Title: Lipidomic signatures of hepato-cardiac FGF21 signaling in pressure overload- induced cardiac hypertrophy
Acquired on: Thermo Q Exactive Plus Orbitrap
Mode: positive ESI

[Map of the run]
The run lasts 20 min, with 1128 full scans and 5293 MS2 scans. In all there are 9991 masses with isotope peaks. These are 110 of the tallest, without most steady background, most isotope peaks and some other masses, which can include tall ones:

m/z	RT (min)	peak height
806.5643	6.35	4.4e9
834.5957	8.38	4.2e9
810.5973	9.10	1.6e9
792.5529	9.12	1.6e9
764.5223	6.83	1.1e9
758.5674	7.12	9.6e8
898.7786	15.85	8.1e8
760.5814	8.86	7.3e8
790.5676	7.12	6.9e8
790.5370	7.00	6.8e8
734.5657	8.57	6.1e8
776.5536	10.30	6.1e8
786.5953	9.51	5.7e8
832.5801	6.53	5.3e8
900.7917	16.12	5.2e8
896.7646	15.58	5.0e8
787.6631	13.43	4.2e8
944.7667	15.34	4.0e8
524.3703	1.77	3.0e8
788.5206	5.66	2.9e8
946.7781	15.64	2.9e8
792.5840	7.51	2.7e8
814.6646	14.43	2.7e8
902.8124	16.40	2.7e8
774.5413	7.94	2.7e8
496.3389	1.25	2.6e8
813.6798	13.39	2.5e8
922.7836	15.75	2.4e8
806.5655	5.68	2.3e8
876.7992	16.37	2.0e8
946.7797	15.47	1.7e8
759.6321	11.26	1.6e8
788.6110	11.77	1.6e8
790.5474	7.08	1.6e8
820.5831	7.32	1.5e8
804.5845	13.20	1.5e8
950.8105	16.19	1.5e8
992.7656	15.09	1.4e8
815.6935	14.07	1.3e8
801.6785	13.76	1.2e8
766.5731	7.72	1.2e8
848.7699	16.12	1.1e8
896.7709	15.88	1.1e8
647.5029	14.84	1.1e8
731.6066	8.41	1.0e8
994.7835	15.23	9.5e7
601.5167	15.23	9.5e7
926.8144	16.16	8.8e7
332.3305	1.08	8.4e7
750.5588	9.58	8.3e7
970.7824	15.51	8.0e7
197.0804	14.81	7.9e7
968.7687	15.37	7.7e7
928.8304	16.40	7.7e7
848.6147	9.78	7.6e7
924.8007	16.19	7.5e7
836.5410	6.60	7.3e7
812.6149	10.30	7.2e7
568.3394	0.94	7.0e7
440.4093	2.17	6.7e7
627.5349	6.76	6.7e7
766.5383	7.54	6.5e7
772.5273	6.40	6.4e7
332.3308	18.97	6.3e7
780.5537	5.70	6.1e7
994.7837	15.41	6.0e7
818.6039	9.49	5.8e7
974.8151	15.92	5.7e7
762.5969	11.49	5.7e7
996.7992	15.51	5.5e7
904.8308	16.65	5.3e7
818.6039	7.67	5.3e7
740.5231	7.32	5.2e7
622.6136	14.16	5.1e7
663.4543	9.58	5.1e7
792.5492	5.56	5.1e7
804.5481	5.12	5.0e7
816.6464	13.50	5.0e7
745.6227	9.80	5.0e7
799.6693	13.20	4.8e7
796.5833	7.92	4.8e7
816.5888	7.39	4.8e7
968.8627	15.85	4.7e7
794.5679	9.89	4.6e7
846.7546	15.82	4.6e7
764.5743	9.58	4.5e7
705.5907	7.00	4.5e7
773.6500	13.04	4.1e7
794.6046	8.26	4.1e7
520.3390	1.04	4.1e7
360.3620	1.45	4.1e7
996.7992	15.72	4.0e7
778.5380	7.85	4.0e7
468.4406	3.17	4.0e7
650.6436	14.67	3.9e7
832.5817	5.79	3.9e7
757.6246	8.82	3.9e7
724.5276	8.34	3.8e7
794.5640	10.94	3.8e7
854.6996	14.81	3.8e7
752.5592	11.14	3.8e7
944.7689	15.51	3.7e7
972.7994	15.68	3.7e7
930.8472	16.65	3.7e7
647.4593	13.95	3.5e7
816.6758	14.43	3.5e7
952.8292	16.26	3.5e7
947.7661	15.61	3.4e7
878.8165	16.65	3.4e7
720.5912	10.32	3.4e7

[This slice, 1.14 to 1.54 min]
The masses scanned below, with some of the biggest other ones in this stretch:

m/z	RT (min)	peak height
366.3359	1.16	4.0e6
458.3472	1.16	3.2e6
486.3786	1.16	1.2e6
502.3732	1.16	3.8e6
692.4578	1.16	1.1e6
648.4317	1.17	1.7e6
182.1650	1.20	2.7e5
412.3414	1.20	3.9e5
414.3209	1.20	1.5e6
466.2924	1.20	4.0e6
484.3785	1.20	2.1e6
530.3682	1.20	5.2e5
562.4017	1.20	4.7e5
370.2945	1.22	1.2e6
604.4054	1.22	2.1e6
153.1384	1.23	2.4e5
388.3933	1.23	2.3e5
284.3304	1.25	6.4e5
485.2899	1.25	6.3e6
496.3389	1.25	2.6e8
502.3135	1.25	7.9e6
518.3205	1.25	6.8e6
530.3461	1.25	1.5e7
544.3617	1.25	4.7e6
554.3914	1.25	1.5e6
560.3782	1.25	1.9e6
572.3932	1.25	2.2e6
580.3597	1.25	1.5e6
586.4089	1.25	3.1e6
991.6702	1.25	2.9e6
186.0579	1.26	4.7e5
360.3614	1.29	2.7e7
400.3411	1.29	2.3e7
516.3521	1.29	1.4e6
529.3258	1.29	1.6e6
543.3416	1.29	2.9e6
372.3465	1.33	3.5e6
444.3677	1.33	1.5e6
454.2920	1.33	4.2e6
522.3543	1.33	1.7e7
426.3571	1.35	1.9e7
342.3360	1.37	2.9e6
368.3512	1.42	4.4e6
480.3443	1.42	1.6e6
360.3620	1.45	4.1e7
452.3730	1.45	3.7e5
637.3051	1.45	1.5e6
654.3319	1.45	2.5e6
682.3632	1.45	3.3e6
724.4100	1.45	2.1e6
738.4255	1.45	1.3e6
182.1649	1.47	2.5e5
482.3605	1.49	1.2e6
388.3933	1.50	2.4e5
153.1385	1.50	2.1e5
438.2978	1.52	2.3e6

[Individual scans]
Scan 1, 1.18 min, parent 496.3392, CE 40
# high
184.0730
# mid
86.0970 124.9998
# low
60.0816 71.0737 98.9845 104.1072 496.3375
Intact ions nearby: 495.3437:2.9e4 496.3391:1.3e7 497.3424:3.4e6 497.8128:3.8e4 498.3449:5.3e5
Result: Assigned ions: 184.0730 C5H15NO4P+, 124.9998 C2H6O4P+, 86.0970 C5H12N+. [M+H]+ of LPC 16:0, C24H50NO7P (rule-based lipid annotation).

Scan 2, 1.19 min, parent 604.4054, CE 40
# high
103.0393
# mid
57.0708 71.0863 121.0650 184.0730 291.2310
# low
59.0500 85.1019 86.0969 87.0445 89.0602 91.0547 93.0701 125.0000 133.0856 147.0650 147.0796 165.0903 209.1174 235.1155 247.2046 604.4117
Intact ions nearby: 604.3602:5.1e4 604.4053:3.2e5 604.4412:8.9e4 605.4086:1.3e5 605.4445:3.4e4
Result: Peaks explained: 121.0650 C8H9O+, 103.0393 C4H7O3+, 71.0863 C5H11+. Composition C31H58NO10+; not identified further. Class: Phenol ethers.

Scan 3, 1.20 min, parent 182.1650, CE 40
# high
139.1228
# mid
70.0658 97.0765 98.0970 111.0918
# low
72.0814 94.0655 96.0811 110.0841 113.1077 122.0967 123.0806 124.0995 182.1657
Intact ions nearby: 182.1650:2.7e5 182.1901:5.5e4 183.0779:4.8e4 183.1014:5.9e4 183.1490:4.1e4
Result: Peaks explained: 139.1228 C8H15N2+, 111.0918 C6H11N2+, 97.0765 C5H9N2+. Likely formula C10H19N3 ([M+H]+, ion C10H20N3+).

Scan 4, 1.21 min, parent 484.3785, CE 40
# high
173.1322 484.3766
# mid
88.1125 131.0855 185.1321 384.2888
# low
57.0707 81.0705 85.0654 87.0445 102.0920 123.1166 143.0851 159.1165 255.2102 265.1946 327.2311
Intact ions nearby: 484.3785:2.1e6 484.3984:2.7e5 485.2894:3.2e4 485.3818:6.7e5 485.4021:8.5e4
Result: Candidate ion formulas, none certain: C31H50NO3+, score 0.88. Top candidate: [M+H]+ of C31H49NO3. Assuming C31H50NO3+: assigned ions: 384.2888 C25H38NO2+, 173.1322 C13H17+, 131.0855 C10H11+.

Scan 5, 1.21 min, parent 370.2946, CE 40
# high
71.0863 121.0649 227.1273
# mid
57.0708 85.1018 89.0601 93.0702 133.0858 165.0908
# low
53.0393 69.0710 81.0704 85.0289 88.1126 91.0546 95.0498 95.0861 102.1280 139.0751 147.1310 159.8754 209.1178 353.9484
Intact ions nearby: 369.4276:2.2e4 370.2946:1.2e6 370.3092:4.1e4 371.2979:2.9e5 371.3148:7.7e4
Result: Peaks explained: 227.1273 C12H19O4+, 121.0649 C8H9O+, 71.0863 C5H11+. Composition C21H40NO4+; not identified further. Class: Phenol ethers.

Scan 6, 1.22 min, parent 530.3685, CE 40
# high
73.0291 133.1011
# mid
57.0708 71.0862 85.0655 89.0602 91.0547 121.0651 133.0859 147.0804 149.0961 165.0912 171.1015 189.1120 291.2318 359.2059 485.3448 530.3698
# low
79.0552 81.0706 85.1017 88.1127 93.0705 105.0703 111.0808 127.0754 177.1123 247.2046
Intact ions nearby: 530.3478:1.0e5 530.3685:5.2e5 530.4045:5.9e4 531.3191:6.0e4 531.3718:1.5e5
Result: Likely formula C28H48O8 ([M+NH4]+, ion C28H52NO8+). This scan alone may not settle the call.

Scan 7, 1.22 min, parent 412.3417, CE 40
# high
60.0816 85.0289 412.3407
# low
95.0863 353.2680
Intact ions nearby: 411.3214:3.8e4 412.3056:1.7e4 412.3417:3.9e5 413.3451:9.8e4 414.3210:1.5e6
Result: Assigned ions: 353.2680 C21H37O4+, 85.0289 C4H5O2+, 60.0816 C3H10N+. Composition C24H46NO4+; not identified further. Class: Fatty Acyls.

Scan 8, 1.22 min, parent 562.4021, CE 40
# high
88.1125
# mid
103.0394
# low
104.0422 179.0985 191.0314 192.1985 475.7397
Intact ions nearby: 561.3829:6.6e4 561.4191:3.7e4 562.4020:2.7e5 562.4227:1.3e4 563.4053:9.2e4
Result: By mass alone: 103.0394 C4H7O3+, 88.1125 C5H14N+.

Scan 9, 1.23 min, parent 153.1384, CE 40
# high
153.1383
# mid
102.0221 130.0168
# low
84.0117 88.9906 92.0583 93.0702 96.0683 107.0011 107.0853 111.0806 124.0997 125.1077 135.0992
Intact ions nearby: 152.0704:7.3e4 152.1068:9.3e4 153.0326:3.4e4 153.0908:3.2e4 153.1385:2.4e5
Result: Fragment formulas: 125.1077 C7H13N2+, 93.0702 C7H9+. Tentative composition C9H17N2+.

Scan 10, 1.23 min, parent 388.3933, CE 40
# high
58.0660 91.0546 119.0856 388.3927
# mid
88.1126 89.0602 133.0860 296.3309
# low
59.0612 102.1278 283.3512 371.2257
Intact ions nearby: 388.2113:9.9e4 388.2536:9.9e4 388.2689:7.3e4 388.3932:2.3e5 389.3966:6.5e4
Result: Assigned ions: 119.0856 C9H11+, 91.0546 C7H7+, 58.0660 C3H8N+. Likely N-Benzyldimethylstearyl ammonium, CCCCCCCCCCCCCCCCCC[N+](C)(C)Cc1ccccc1 or a close isomer (C27H50N, [M]+). Class: Benzene and substituted derivatives. The spectrum may be mixed.

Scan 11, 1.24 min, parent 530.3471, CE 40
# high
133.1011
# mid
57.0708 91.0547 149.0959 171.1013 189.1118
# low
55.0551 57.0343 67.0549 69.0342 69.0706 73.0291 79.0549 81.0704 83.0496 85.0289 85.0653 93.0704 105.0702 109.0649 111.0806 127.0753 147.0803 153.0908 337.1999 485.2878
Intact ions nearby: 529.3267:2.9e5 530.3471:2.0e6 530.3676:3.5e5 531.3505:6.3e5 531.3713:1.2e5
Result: Fragments: 189.1118 C9H17O4+, 149.0959 C10H13O+, 133.1011 C10H13+, 91.0547 C7H7+. Likely formula C31H44O6 ([M+NH4]+, ion C31H48NO6+). Class: Benzene and substituted derivatives.

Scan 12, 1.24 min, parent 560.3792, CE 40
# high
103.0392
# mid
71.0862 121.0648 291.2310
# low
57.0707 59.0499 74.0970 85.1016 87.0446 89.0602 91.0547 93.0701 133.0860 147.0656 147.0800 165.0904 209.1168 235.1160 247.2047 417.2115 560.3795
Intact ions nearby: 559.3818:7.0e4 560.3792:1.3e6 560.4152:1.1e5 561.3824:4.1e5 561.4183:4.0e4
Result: Assigned ions: 121.0648 C8H9O+, 103.0392 C4H7O3+, 71.0862 C5H11+. Likely formula C29H50O9 ([M+NH4]+, ion C29H54NO9+).
Candidates for C29H50O9 [M+NH4]+, with the chance of each:
  CCCCCCCCCc1ccc(OCCOCCOCCOCCOCCOCCOCC(=O)O)cc1 19%
  CCC(C)CCC(CC)c1ccc(OCCOCCOCCOCCOCCOCCOCC(=O)O)cc1 6%
  other 75%

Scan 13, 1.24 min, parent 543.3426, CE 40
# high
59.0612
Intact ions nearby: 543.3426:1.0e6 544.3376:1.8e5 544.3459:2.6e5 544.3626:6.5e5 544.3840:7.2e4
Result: Composition C31H47N2O6+; not identified further. Another ion of the same compound would help confirm this.

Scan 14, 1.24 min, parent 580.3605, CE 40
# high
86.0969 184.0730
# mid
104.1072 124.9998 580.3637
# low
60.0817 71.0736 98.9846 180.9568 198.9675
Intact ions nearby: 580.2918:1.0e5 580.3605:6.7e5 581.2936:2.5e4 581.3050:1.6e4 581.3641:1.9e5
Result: Fragment formulas: 184.0730 C5H15NO4P+, 124.9998 C2H6O4P+, 104.1072 C5H14NO+, 86.0969 C5H12N+, 60.0817 C3H10N+. Likely formula C28H54NO9P ([M+H]+, ion C28H55NO9P+). Class: Glycerophospholipids.

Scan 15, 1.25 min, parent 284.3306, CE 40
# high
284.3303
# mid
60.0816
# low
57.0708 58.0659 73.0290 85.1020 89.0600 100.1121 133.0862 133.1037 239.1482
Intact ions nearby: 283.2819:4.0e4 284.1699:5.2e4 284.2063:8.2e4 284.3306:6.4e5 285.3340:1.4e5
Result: Fragment formulas: 60.0816 C3H10N+, 58.0659 C3H8N+, 57.0708 C4H9+. Likely formula C19H42N ([M]+, ion C19H42N+). Class: Organonitrogen compounds.
Candidates for C19H42N [M]+, with the chance of each:
  cetrimonium, CCCCCCCCCCCCCCCC[N+](C)(C)C 11%
  other 89%

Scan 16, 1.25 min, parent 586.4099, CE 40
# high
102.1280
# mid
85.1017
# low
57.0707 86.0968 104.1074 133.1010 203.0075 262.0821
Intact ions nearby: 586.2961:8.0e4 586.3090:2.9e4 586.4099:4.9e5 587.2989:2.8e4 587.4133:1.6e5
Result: Candidate ion formulas, none certain: C28H61NO9P+, score 0.24. By mass alone: 102.1280 C6H16N+, 85.1017 C6H13+, 57.0707 C4H9+.

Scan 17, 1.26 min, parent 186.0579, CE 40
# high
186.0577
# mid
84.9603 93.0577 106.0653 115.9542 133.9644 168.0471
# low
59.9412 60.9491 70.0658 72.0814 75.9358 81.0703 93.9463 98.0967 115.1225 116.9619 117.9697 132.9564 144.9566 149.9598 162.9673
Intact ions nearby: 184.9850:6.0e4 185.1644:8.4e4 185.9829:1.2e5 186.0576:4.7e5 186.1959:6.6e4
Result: Tentative composition C8H12NO2S+. The call may need more than this one scan.

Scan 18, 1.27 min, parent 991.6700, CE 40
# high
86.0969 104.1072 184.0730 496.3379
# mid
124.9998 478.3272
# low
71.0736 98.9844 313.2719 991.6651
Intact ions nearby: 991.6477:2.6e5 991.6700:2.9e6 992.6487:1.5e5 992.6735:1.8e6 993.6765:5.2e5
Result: Comes out with scan 1, and together they fit one molecule, C24H50NO7P, as [M+H]+ there and [2M+H]+ here. That would make the ion C48H101N2O14P2+.

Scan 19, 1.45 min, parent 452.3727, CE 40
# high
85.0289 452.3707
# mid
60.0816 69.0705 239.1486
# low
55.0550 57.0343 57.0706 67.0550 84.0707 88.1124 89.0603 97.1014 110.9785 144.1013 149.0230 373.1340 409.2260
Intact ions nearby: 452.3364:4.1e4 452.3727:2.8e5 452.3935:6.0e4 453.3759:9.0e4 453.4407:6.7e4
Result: Candidate ion formulas, none certain: C27H50NO4+, score 0.88. Assuming C27H50NO4+: peaks explained: 85.0289 C4H5O2+, 69.0705 C5H9+, 60.0816 C3H10N+.

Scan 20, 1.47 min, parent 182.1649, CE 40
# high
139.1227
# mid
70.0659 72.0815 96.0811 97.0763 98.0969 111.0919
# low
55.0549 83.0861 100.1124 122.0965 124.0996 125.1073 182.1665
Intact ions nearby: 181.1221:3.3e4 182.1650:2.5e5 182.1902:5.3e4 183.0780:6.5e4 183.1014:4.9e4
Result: Assigned ions: 139.1227 C8H15N2+, 111.0919 C6H11N2+, 98.0969 C6H12N+, 97.0763 C5H9N2+. Likely formula C10H19N3 ([M+H]+, ion C10H20N3+).

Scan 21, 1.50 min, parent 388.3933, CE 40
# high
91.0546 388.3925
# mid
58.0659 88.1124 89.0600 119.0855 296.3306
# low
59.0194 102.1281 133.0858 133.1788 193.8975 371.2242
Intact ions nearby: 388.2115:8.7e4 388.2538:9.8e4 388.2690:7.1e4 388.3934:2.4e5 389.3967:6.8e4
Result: Fragment formulas: 296.3306 C20H42N+, 119.0855 C9H11+, 102.1281 C6H16N+, 91.0546 C7H7+, 88.1124 C5H14N+, 58.0659 C3H8N+. Likely N-Benzyldimethylstearyl ammonium, CCCCCCCCCCCCCCCCCC[N+](C)(C)Cc1ccccc1 or a close isomer (C27H50N, [M]+). Class: Benzene and substituted derivatives. The spectrum may be mixed.

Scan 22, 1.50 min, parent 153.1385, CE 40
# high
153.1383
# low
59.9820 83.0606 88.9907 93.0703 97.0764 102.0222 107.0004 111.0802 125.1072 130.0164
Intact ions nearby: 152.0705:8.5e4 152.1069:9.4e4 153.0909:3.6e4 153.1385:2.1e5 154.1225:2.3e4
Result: Fragments: 93.0703 C7H9+, 83.0606 C4H7N2+. Tentative composition C9H17N2+.

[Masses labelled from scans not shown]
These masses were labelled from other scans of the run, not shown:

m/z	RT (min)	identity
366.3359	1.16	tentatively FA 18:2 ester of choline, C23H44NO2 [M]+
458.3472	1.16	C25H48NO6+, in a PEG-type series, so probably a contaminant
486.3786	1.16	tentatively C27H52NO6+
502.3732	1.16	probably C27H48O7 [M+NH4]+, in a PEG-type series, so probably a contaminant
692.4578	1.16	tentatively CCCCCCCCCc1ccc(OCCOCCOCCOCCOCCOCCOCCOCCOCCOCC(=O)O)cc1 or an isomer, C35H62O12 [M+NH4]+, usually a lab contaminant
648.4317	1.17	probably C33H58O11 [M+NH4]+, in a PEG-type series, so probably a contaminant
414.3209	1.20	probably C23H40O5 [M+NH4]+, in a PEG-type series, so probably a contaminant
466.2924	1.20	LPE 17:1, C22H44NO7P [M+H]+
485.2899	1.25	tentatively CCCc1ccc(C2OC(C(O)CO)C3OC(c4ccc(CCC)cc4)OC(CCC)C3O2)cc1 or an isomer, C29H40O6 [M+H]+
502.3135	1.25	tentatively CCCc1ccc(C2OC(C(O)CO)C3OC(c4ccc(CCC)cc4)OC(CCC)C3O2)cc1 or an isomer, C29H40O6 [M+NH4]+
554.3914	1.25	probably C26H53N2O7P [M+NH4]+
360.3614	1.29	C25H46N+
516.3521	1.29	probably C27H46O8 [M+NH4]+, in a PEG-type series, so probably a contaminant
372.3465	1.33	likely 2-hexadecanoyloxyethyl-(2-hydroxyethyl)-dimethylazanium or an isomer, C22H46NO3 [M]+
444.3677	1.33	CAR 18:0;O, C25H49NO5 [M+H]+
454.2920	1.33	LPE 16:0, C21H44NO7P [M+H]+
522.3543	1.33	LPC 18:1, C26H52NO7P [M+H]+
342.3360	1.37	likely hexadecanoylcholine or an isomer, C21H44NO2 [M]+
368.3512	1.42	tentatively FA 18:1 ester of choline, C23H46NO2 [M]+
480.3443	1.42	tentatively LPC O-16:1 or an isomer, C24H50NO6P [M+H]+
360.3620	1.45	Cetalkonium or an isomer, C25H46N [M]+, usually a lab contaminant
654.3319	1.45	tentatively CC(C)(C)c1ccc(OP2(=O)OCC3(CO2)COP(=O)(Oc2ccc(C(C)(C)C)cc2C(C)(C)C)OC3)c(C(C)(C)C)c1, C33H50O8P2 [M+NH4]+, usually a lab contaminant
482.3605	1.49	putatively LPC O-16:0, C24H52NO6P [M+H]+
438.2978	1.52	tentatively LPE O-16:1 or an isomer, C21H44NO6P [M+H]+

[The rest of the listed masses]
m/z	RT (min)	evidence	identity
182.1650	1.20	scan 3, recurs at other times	probably C10H19N3 [M+H]+ (perhaps background, or a peak's tail)
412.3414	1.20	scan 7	C24H46NO4+
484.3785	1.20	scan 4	not assigned
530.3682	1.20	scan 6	probably C28H48O8 [M+NH4]+
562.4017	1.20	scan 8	not assigned
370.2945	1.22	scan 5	C21H40NO4+, in a PEG-type series, so probably a contaminant
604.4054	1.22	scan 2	C31H58NO10+, in a PEG-type series, so probably a contaminant
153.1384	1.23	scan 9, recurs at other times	tentatively C9H17N2+ (perhaps background, or a peak's tail)
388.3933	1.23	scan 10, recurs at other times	likely N-Benzyldimethylstearyl ammonium or an isomer, C27H50N [M]+ (the spectrum may be mixed), usually a lab contaminant (perhaps background, or a peak's tail)
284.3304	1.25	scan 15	probably C19H42N [M]+
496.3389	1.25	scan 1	LPC 16:0, C24H50NO7P [M+H]+
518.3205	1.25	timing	probably [M+Na]+ of the molecule that gives 496.3389 (LPC 16:0)
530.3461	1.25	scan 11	probably C31H44O6 [M+NH4]+
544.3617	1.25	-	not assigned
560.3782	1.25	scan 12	probably C29H50O9 [M+NH4]+, in a PEG-type series, so probably a contaminant
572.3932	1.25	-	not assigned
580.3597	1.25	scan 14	probably C28H54NO9P [M+H]+
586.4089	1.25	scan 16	not assigned
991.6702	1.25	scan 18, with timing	probably [2M+H]+ of the molecule that gives 496.3389 (LPC 16:0)
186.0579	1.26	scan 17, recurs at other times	tentatively C8H12NO2S+ (perhaps background, or a peak's tail)
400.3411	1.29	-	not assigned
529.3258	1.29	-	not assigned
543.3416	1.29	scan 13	probably C31H47N2O6+
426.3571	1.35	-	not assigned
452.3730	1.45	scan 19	not assigned
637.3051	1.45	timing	probably [M+H]+ of the molecule that gives 654.3319 (C33H50O8P2), usually a lab contaminant
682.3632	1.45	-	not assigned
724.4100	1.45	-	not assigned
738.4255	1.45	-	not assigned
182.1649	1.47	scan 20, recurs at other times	probably C10H19N3 [M+H]+ (perhaps background, or a peak's tail)
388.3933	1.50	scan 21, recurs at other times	likely N-Benzyldimethylstearyl ammonium or an isomer, C27H50N [M]+ (the spectrum may be mixed), usually a lab contaminant (perhaps background, or a peak's tail)
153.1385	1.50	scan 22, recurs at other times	tentatively C9H17N2+ (perhaps background, or a peak's tail)

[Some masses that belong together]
- At 1.25 min, 3 masses probably come from one molecule, LPC 16:0 (C24H50NO7P): 496.3389 [M+H]+, 518.3205 [M+Na]+ and 991.6702 [2M+H]+.
- At 1.45 min, 2 masses probably come from one molecule, tentatively CC(C)(C)c1ccc(OP2(=O)OCC3(CO2)COP(=O)(Oc2ccc(C(C)(C)C)cc2C(C)(C)C)OC3)c(C(C)(C)C)c1 (C33H50O8P2), usually a lab contaminant: 654.3319 [M+NH4]+ and 637.3051 [M+H]+.